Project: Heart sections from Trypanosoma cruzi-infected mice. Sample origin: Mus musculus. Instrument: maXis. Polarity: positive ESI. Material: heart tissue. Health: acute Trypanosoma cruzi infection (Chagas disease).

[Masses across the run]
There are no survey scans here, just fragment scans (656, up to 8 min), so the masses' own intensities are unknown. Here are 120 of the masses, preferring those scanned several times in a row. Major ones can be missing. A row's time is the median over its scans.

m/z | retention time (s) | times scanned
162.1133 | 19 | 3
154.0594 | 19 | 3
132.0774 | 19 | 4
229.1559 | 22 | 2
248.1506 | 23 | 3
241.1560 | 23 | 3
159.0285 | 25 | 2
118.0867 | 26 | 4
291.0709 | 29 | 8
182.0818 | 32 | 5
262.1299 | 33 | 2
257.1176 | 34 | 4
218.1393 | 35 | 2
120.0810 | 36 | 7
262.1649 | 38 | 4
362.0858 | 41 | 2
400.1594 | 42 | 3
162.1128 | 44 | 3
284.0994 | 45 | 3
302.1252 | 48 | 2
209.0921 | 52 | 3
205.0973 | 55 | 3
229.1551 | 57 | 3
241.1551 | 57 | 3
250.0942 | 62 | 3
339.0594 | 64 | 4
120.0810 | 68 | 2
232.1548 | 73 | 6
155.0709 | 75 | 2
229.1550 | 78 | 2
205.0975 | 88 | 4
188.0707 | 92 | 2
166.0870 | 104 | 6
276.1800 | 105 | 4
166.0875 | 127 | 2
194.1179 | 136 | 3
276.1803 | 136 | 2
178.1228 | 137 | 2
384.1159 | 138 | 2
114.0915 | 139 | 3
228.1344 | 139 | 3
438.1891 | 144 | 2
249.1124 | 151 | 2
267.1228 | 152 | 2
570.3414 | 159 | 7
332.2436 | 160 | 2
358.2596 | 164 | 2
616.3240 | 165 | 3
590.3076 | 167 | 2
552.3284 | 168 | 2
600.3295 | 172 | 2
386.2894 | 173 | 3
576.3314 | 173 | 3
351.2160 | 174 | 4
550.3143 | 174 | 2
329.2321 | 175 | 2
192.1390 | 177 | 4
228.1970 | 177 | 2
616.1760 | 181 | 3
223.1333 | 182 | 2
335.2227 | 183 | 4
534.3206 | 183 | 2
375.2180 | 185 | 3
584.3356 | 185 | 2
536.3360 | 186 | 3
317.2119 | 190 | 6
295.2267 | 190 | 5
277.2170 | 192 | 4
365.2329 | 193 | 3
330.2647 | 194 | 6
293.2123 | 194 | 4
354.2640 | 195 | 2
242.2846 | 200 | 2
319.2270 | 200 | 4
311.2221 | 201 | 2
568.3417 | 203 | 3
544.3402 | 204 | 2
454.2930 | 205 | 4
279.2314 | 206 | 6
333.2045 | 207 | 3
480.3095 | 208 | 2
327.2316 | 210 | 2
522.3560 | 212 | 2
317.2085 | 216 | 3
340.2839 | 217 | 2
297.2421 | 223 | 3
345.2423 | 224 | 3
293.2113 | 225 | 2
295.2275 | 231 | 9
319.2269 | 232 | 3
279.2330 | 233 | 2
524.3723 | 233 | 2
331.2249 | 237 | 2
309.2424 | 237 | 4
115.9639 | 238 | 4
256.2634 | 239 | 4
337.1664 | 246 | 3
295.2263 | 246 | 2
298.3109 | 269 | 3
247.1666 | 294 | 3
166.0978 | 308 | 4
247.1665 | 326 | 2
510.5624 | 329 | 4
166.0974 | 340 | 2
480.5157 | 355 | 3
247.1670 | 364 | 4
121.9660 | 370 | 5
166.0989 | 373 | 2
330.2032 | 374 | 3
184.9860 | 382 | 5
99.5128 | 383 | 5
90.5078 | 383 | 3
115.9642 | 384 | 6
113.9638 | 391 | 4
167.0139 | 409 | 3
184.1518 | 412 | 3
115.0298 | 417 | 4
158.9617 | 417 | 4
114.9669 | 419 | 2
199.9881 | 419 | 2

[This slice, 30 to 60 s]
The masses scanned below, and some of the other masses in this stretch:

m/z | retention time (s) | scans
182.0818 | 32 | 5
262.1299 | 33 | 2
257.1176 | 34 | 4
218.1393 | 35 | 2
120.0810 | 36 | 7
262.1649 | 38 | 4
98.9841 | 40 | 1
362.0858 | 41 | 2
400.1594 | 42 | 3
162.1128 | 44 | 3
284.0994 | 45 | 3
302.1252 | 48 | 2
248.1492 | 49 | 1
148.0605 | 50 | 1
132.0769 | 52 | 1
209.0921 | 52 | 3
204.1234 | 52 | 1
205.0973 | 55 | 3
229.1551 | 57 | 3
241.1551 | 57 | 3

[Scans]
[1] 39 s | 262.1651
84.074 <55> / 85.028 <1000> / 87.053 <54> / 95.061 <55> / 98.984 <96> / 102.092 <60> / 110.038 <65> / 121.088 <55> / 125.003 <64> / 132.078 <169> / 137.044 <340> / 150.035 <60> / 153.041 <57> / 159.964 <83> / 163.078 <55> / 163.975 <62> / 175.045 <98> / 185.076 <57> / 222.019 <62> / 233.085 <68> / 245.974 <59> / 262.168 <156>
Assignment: Ion formula probably C12H24NO5+. This scan alone may not settle the call.
Annotated peaks: 85.028 C4H5O2+; 102.092 C5H12NO+; 137.044 C4H9O5+; 262.168 C12H24NO5+ precursor

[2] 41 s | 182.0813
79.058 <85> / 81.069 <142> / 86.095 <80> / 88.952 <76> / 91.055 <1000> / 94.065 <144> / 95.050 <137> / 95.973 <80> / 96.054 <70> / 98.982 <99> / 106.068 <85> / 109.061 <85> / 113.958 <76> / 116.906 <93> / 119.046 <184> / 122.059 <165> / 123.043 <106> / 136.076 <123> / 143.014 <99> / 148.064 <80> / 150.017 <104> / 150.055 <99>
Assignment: C9H12NO3+; most likely C9H11NO3 as [M+H]+. No structure assigned.
Annotated peaks: 81.069 C6H9+; 91.055 C7H7+ loss of C2H5NO3; 94.065 C6H8N+ loss of C3H4O3; 95.050 C6H7O+ loss of C3H5NO2; 122.059 C7H8NO+ loss of C2H4O2; 123.043 C7H7O2+ loss of C2H5NO; 136.076 C8H10NO+ loss of CH2O2; 150.055 C8H8NO2+ loss of CH4O
Candidates for C9H11NO3 [M+H]+, with the chance of each: Tyrosine, NC(Cc1ccc(O)cc1)C(=O)O: 0.10; other: 0.90

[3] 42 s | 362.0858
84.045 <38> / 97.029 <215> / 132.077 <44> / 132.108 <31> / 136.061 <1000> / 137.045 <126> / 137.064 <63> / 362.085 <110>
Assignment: C11H17N5O7P+; most likely C11H16N5O7P as [M+H]+. No structure assigned.
Annotated peaks: 97.029 C5H5O2+; 132.077 C4H10N3O2+; 362.085 C11H17N5O7P+ precursor

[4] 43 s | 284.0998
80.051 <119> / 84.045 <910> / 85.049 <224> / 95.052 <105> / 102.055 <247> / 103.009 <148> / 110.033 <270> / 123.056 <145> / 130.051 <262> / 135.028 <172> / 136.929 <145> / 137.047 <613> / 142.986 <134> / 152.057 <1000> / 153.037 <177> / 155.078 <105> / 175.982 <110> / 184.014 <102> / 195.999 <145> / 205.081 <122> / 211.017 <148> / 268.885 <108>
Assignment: Ion formula probably C10H14N5O5+.
Annotated peaks: 80.051 C5H6N+; 84.045 C4H6NO+; 102.055 C4H8NO2+; 123.056 C6H7N2O+; 130.051 C5H8NO3+; 135.028 C4H7O5+; 137.047 C5H5N4O+; 152.057 C5H6N5O+
Candidates for C10H13N5O5 [M+H]+, with the chance of each: Guanosine, Nc1nc2c(ncn2C2OC(CO)C(O)C2O)c(=O)[nH]1: 0.26; Nc1nc2c(ncn2CC2OC(O)C(O)C2O)c(=O)[nH]1: 0.03; other: 0.71

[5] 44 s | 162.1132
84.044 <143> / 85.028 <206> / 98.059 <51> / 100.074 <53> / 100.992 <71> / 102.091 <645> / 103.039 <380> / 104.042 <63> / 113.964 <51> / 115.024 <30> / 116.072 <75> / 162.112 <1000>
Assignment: Composition C7H16NO3+; not identified further. This scan alone may not settle the call.
Annotated peaks: 84.044 C4H6NO+; 85.028 C4H5O2+; 98.059 C5H8NO+; 102.091 C5H12NO+ loss of C2H4O2; 103.039 C4H7O3+ loss of C3H9N; 116.072 C5H10NO2+ loss of C2H6O; 162.112 C7H16NO3+ precursor

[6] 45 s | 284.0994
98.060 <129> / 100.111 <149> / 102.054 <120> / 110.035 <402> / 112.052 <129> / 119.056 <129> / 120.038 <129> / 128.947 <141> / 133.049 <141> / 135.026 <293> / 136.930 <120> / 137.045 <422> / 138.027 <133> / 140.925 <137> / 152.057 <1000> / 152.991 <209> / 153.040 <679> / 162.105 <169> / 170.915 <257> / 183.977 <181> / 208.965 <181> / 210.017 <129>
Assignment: C10H14N5O5+; most likely C10H13N5O5 as [M+H]+. No structure assigned. Likely class: Purine nucleosides.
Annotated peaks: 98.060 C5H8NO+; 110.035 C4H4N3O+; 133.049 C5H9O4+; 152.057 C5H6N5O+; 153.040 C5H5N4O2+; 210.017 C7H4N3O5+ loss of C3H10N2
Candidates for C10H13N5O5 [M+H]+, with the chance of each: Guanosine, Nc1nc2c(ncn2C2OC(CO)C(O)C2O)c(=O)[nH]1: 0.26; Nc1nc2c(ncn2C2(O)C(O)COC2CO)c(=O)[nH]1: 0.04; Nc1nc2c(ncn2CC2OC(O)C(O)C2O)c(=O)[nH]1: 0.03; Nc1nc2c(ncn2COCCOC(=O)CO)c(=O)[nH]1 (in silico): 0.03; other: 0.64

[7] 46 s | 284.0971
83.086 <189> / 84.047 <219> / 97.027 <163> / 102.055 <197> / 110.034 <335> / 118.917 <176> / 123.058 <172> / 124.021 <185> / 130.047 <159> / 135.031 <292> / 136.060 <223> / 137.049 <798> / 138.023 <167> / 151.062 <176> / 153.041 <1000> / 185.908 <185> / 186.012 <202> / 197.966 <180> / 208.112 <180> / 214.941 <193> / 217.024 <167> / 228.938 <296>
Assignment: [M+H]+ of C10H13N5O5; probably Guanosine, Nc1nc2c(ncn2C2OC(CO)C(O)C2O)c(=O)[nH]1 or a near isomer. This scan alone may not settle the call.
Annotated peaks: 83.086 C6H11+; 102.055 C4H8NO2+; 110.034 C4H4N3O+; 135.031 C5H3N4O+; 153.041 C5H5N4O2+
Candidates for C10H13N5O5 [M+H]+, with the chance of each: Guanosine, Nc1nc2c(ncn2C2OC(CO)C(O)C2O)c(=O)[nH]1: 0.31; other: 0.69

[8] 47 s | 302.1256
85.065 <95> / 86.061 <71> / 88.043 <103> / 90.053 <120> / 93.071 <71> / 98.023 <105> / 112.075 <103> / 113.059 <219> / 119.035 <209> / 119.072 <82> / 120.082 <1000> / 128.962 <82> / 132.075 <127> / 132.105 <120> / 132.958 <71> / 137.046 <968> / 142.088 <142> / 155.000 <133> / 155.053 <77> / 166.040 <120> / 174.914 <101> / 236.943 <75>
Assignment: Ion formula probably C14H16N5O3+. This scan alone may not settle the call.
Annotated peaks: 85.065 C5H9O+; 86.061 C4H8NO+; 93.071 C7H9+; 98.023 C4H4NO2+; 113.059 C6H9O2+; 119.035 C5H3N4+; 120.082 C8H10N+; 132.075 C4H10N3O2+; 137.046 C5H5N4O+

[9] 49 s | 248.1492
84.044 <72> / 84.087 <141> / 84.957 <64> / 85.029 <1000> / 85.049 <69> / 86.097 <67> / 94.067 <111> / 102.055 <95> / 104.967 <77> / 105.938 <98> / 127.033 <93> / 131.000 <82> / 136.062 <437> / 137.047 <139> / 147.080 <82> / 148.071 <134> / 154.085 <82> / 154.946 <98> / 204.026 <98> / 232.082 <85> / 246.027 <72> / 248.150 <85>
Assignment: A weak lead: CAR 4:0;O, C11H21NO5, [M+H]+.
Annotated peaks: 84.044 C4H6NO+; 85.029 C4H5O2+; 86.097 C5H12N+; 94.067 C6H8N+; 102.055 C4H8NO2+; 136.062 C4H10NO4+; 147.080 C10H11O+; 154.085 C8H12NO2+; 248.150 C11H22NO5+ precursor

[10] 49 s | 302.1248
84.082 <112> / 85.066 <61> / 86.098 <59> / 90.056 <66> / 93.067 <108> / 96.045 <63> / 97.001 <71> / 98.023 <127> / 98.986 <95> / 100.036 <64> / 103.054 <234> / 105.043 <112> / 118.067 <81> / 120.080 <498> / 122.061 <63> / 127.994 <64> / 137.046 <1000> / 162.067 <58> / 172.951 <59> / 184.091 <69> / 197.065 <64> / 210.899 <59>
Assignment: Ion formula probably C14H16N5O3+. This scan alone may not settle the call.
Annotated peaks: 84.082 C5H10N+; 85.066 C5H9O+; 90.056 C3H8NO2+; 93.067 C2H9N2O2+; 96.045 C5H6NO+; 103.054 C8H7+; 118.067 C8H8N+; 120.080 C8H10N+; 122.061 C7H8NO+; 137.046 C5H5N4O+; 162.067 C8H8N3O+; 197.065 C7H9N4O3+

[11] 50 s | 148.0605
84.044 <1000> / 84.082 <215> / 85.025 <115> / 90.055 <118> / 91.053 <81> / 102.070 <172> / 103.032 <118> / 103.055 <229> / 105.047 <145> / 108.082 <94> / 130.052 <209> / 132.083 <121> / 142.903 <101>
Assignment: [M+H]+ of C5H9NO4, probably glutamic acid, NC(CCC(=O)O)C(=O)O.

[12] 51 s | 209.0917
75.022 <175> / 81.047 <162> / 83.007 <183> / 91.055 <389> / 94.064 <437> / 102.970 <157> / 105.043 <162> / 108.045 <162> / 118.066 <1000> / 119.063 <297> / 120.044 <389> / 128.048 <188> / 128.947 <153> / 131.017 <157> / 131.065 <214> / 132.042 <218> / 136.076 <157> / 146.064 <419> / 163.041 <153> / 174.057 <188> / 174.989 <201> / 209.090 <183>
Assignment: Composition C10H13N2O3+; not identified further.
Annotated peaks: 91.055 C7H7+; 94.064 C6H8N+; 105.043 C6H5N2+; 108.045 C6H6NO+; 118.066 C8H8N+ loss of C2H5NO3; 120.044 C7H6NO+ loss of C3H7NO2; 128.048 C9H6N+; 136.076 C8H10NO+ loss of C2H3NO2; 174.057 C10H8NO2+ loss of H2O + NH3; 209.090 C10H13N2O3+ precursor
Candidates for C10H12N2O3 [M+H]+, with the chance of each: Kynurenine, Nc1ccccc1C(=O)CC(N)C(=O)O: 0.35; other: 0.65

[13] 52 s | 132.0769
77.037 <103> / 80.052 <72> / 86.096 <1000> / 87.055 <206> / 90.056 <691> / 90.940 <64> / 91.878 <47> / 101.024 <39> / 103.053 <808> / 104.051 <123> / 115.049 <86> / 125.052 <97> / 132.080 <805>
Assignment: Neutral losses: CH3NO to 87.055. Small ions: 115.049 C4H7N2O2+, 90.056 C3H8NO2+, 87.055 C3H7N2O+. Formula: undetermined. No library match.

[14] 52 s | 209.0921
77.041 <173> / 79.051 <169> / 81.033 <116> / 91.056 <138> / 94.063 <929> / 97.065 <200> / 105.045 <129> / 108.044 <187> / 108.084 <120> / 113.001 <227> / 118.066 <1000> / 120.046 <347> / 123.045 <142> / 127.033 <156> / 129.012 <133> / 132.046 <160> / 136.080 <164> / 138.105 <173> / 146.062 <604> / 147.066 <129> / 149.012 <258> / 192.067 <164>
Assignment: Tentatively Kynurenine, Nc1ccccc1C(=O)CC(N)C(=O)O (C10H12N2O3, [M+H]+).
Annotated peaks: 81.033 C5H5O+; 91.056 C7H7+; 94.063 C6H8N+; 97.065 C6H9O+; 105.045 C6H5N2+; 108.044 C6H6NO+; 118.066 C8H8N+ loss of C2H5NO3; 120.046 C7H6NO+ loss of C3H7NO2; 123.045 C7H7O2+ loss of C3H6N2O; 132.046 C8H6NO+ loss of C2H7NO2; 146.062 C9H8NO+ loss of CH5NO2; 192.067 C10H10NO3+ loss of NH3
Candidates for C10H12N2O3 [M+H]+, with the chance of each: Kynurenine, Nc1ccccc1C(=O)CC(N)C(=O)O: 0.58; other: 0.42

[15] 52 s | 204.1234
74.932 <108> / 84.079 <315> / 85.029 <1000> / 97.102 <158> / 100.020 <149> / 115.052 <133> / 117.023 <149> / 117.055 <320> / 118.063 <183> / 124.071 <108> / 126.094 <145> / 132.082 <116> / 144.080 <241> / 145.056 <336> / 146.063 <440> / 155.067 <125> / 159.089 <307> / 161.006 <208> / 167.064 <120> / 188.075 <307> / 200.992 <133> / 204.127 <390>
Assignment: Ion formula probably C9H18NO4+.

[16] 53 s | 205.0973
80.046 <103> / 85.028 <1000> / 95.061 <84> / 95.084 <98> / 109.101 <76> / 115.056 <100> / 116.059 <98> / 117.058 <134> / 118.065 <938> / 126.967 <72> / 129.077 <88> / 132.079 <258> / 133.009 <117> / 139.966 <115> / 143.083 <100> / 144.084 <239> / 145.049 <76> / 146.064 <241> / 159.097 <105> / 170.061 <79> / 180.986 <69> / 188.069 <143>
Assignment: C11H13N2O2+; most likely C11H12N2O2 as [M+H]+. No structure assigned.
Annotated peaks: 85.028 C4H5O2+; 95.061 C5H7N2+; 109.101 C8H13+ loss of C3N2O2; 115.056 C9H7+ loss of C2H6N2O2; 118.065 C8H8N+ loss of C3H5NO2; 170.061 C11H8NO+ loss of H2O + NH3; 188.069 C11H10NO2+ loss of NH3
Candidates for C11H12N2O2 [M+H]+, with the chance of each: Tryptophan, NC(Cc1c[nH]c2ccccc12)C(=O)O: 0.26; other: 0.74

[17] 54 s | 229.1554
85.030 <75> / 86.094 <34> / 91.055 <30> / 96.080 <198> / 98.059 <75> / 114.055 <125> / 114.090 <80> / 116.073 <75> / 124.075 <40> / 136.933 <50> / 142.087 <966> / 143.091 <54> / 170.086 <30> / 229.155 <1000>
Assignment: Tentatively Tmap, CC(C(=O)N1CCCC1C(=O)[O-])[N+](C)(C)C (C11H21N2O3, [M]+).
Annotated peaks: 85.030 C4H5O2+; 96.080 C6H10N+; 98.059 C5H8NO+; 114.055 C5H8NO2+; 114.090 C6H12NO+; 124.075 C7H10NO+; 142.087 C7H12NO2+ loss of C4H9NO; 229.155 C11H21N2O3+ precursor
Candidates, with the chance of each: Tmap, CC(C(=O)N1CCCC1C(=O)[O-])[N+](C)(C)C as [M]+: 0.66; C[N+](C)(C)CCC(=O)N1CCCC1C(=O)O as [M]+ (in silico): 0.03; other: 0.31

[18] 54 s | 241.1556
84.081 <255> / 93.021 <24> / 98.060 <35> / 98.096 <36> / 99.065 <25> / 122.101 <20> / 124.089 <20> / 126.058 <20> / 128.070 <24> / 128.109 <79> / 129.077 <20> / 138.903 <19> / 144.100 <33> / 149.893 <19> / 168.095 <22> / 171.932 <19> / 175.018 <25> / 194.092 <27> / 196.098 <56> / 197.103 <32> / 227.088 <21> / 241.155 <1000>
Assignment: Ion formula probably C12H21N2O3+. This scan alone may not settle the call.
Annotated peaks: 84.081 C5H10N+; 98.060 C5H8NO+; 98.096 C6H12N+; 128.070 C6H10NO2+; 128.109 C7H14NO+; 196.098 C10H14NO3+ loss of C2H7N; 241.155 C12H21N2O3+ precursor

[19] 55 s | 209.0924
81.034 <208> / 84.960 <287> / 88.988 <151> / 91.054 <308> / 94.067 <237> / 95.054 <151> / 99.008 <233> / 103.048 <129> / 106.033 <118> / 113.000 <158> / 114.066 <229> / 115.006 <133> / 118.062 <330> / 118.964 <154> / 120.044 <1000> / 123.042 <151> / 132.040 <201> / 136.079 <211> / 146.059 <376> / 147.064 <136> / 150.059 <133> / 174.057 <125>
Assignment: C10H13N2O3+; most likely C10H12N2O3 as [M+H]+. No structure assigned.

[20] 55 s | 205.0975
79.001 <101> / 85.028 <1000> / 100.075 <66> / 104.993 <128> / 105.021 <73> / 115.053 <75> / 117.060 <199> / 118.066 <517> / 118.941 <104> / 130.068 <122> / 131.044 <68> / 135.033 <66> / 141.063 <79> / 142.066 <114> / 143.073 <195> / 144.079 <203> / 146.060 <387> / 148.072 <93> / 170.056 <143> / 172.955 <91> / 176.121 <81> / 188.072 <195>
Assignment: Tentatively Tryptophan, NC(Cc1c[nH]c2ccccc12)C(=O)O (C11H12N2O2, [M+H]+).
Annotated peaks: 85.028 C4H5O2+; 100.075 C5H10NO+; 115.053 C9H7+ loss of C2H6N2O2; 118.066 C8H8N+ loss of C3H5NO2; 142.066 C10H8N+ loss of CH5NO2; 146.060 C9H8NO+ loss of C2H5NO; 188.072 C11H10NO2+ loss of NH3
Candidates for C11H12N2O2 [M+H]+, with the chance of each: Tryptophan, NC(Cc1c[nH]c2ccccc12)C(=O)O: 0.58; 2-amino-3-indolizin-1-ylpropanoic acid, NC(Cc1ccn2ccccc12)C(=O)O: 0.03; other: 0.39

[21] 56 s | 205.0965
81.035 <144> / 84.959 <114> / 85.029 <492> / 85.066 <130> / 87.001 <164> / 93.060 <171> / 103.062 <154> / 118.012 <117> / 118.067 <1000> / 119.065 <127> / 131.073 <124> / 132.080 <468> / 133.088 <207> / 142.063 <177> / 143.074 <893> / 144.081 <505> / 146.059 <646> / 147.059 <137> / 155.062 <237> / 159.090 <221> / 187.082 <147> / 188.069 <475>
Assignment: Tentatively Tryptophan, NC(Cc1c[nH]c2ccccc12)C(=O)O (C11H12N2O2, [M+H]+). Likely class: Indoles and derivatives.
Annotated peaks: 81.035 C5H5O+; 85.029 C4H5O2+; 85.066 C5H9O+; 132.080 C9H10N+ loss of C2H3NO2; 144.081 C10H10N+ loss of CH3NO2; 146.059 C9H8NO+ loss of C2H5NO; 155.062 C10H7N2+; 159.090 C10H11N2+ loss of CH2O2
Candidates for C11H12N2O2 [M+H]+, with the chance of each: Tryptophan, NC(Cc1c[nH]c2ccccc12)C(=O)O: 0.67; other: 0.33

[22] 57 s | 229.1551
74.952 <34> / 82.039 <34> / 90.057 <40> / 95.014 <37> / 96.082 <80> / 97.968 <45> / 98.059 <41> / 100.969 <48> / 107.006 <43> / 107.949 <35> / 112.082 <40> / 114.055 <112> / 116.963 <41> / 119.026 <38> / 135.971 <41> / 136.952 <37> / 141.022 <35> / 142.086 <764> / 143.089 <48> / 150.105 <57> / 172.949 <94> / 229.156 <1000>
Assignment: Tentatively Tmap, CC(C(=O)N1CCCC1C(=O)[O-])[N+](C)(C)C (C11H21N2O3, [M]+). This scan alone may not settle the call.
Annotated peaks: 90.057 C3H8NO2+; 95.014 C5H3O2+; 96.082 C6H10N+; 98.059 C5H8NO+; 114.055 C5H8NO2+; 142.086 C7H12NO2+ loss of C4H9NO; 229.156 C11H21N2O3+ precursor
Candidates for C11H20N2O3 [M]+, with the chance of each: Tmap, CC(C(=O)N1CCCC1C(=O)[O-])[N+](C)(C)C: 0.63; other: 0.37

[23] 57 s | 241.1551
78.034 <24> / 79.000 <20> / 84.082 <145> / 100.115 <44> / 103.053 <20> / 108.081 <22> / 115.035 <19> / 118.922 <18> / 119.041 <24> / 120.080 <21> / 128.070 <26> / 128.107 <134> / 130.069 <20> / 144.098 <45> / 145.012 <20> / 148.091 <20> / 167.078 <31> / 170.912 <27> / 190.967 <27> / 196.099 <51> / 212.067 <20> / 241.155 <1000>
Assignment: C12H21N2O3+; most likely C12H20N2O3 as [M+H]+. No structure assigned. This scan alone may not settle the call.
Annotated peaks: 78.034 C5H4N+; 84.082 C5H10N+; 103.053 C8H7+; 108.081 C7H10N+; 120.080 C8H10N+; 128.070 C6H10NO2+; 128.107 C7H14NO+; 196.099 C10H14NO3+ loss of C2H7N; 241.155 C12H21N2O3+ precursor

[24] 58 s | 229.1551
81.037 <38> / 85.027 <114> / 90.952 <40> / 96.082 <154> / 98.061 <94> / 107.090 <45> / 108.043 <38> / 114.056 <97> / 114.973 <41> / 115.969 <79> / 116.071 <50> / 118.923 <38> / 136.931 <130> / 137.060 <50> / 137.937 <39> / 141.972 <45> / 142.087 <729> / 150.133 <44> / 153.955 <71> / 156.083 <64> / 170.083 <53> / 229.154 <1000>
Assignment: Tentatively Tmap, CC(C(=O)N1CCCC1C(=O)[O-])[N+](C)(C)C (C11H21N2O3, [M]+). This scan alone may not settle the call.
Annotated peaks: 85.027 C4H5O2+; 96.082 C6H10N+; 98.061 C5H8NO+; 108.043 C6H6NO+; 114.056 C5H8NO2+; 116.071 C5H10NO2+; 137.060 C8H9O2+; 142.087 C7H12NO2+ loss of C4H9NO; 170.083 C8H12NO3+ loss of C3H9N; 229.154 C11H21N2O3+ precursor
Candidates for C11H20N2O3 [M]+, with the chance of each: Tmap, CC(C(=O)N1CCCC1C(=O)[O-])[N+](C)(C)C: 0.63; other: 0.37

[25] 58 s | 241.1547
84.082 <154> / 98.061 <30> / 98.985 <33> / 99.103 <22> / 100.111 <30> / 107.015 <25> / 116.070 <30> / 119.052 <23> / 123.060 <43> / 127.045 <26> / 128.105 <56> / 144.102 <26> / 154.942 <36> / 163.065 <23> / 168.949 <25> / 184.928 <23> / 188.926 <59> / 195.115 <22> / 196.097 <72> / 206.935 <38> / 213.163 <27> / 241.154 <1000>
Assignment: Ion formula probably C12H21N2O3+. This scan alone may not settle the call.

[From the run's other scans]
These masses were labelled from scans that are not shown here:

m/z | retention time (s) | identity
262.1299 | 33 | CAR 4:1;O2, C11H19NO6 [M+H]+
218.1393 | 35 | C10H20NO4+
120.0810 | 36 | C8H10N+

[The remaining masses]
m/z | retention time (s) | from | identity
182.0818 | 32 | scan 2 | probably C9H11NO3 [M+H]+
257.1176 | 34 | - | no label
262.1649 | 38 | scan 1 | tentatively C12H24NO5+
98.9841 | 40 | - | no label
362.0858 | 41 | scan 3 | probably C11H16N5O7P [M+H]+
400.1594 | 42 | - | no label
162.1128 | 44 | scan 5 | probably C7H16NO3+
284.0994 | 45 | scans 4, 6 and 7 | likely Guanosine or an isomer, C10H13N5O5 [M+H]+
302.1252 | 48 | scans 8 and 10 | tentatively C14H16N5O3+
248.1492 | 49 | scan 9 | tentatively CAR 4:0;O, C11H21NO5 [M+H]+
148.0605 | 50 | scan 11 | likely glutamic acid, C5H9NO4 [M+H]+
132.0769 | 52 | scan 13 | no label
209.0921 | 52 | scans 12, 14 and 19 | tentatively Kynurenine, C10H12N2O3 [M+H]+
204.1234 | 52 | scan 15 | tentatively C9H18NO4+
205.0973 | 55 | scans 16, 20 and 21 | tentatively Tryptophan, C11H12N2O2 [M+H]+
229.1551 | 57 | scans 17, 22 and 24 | tentatively Tmap, C11H21N2O3 [M]+
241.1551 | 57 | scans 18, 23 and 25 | probably C12H20N2O3 [M+H]+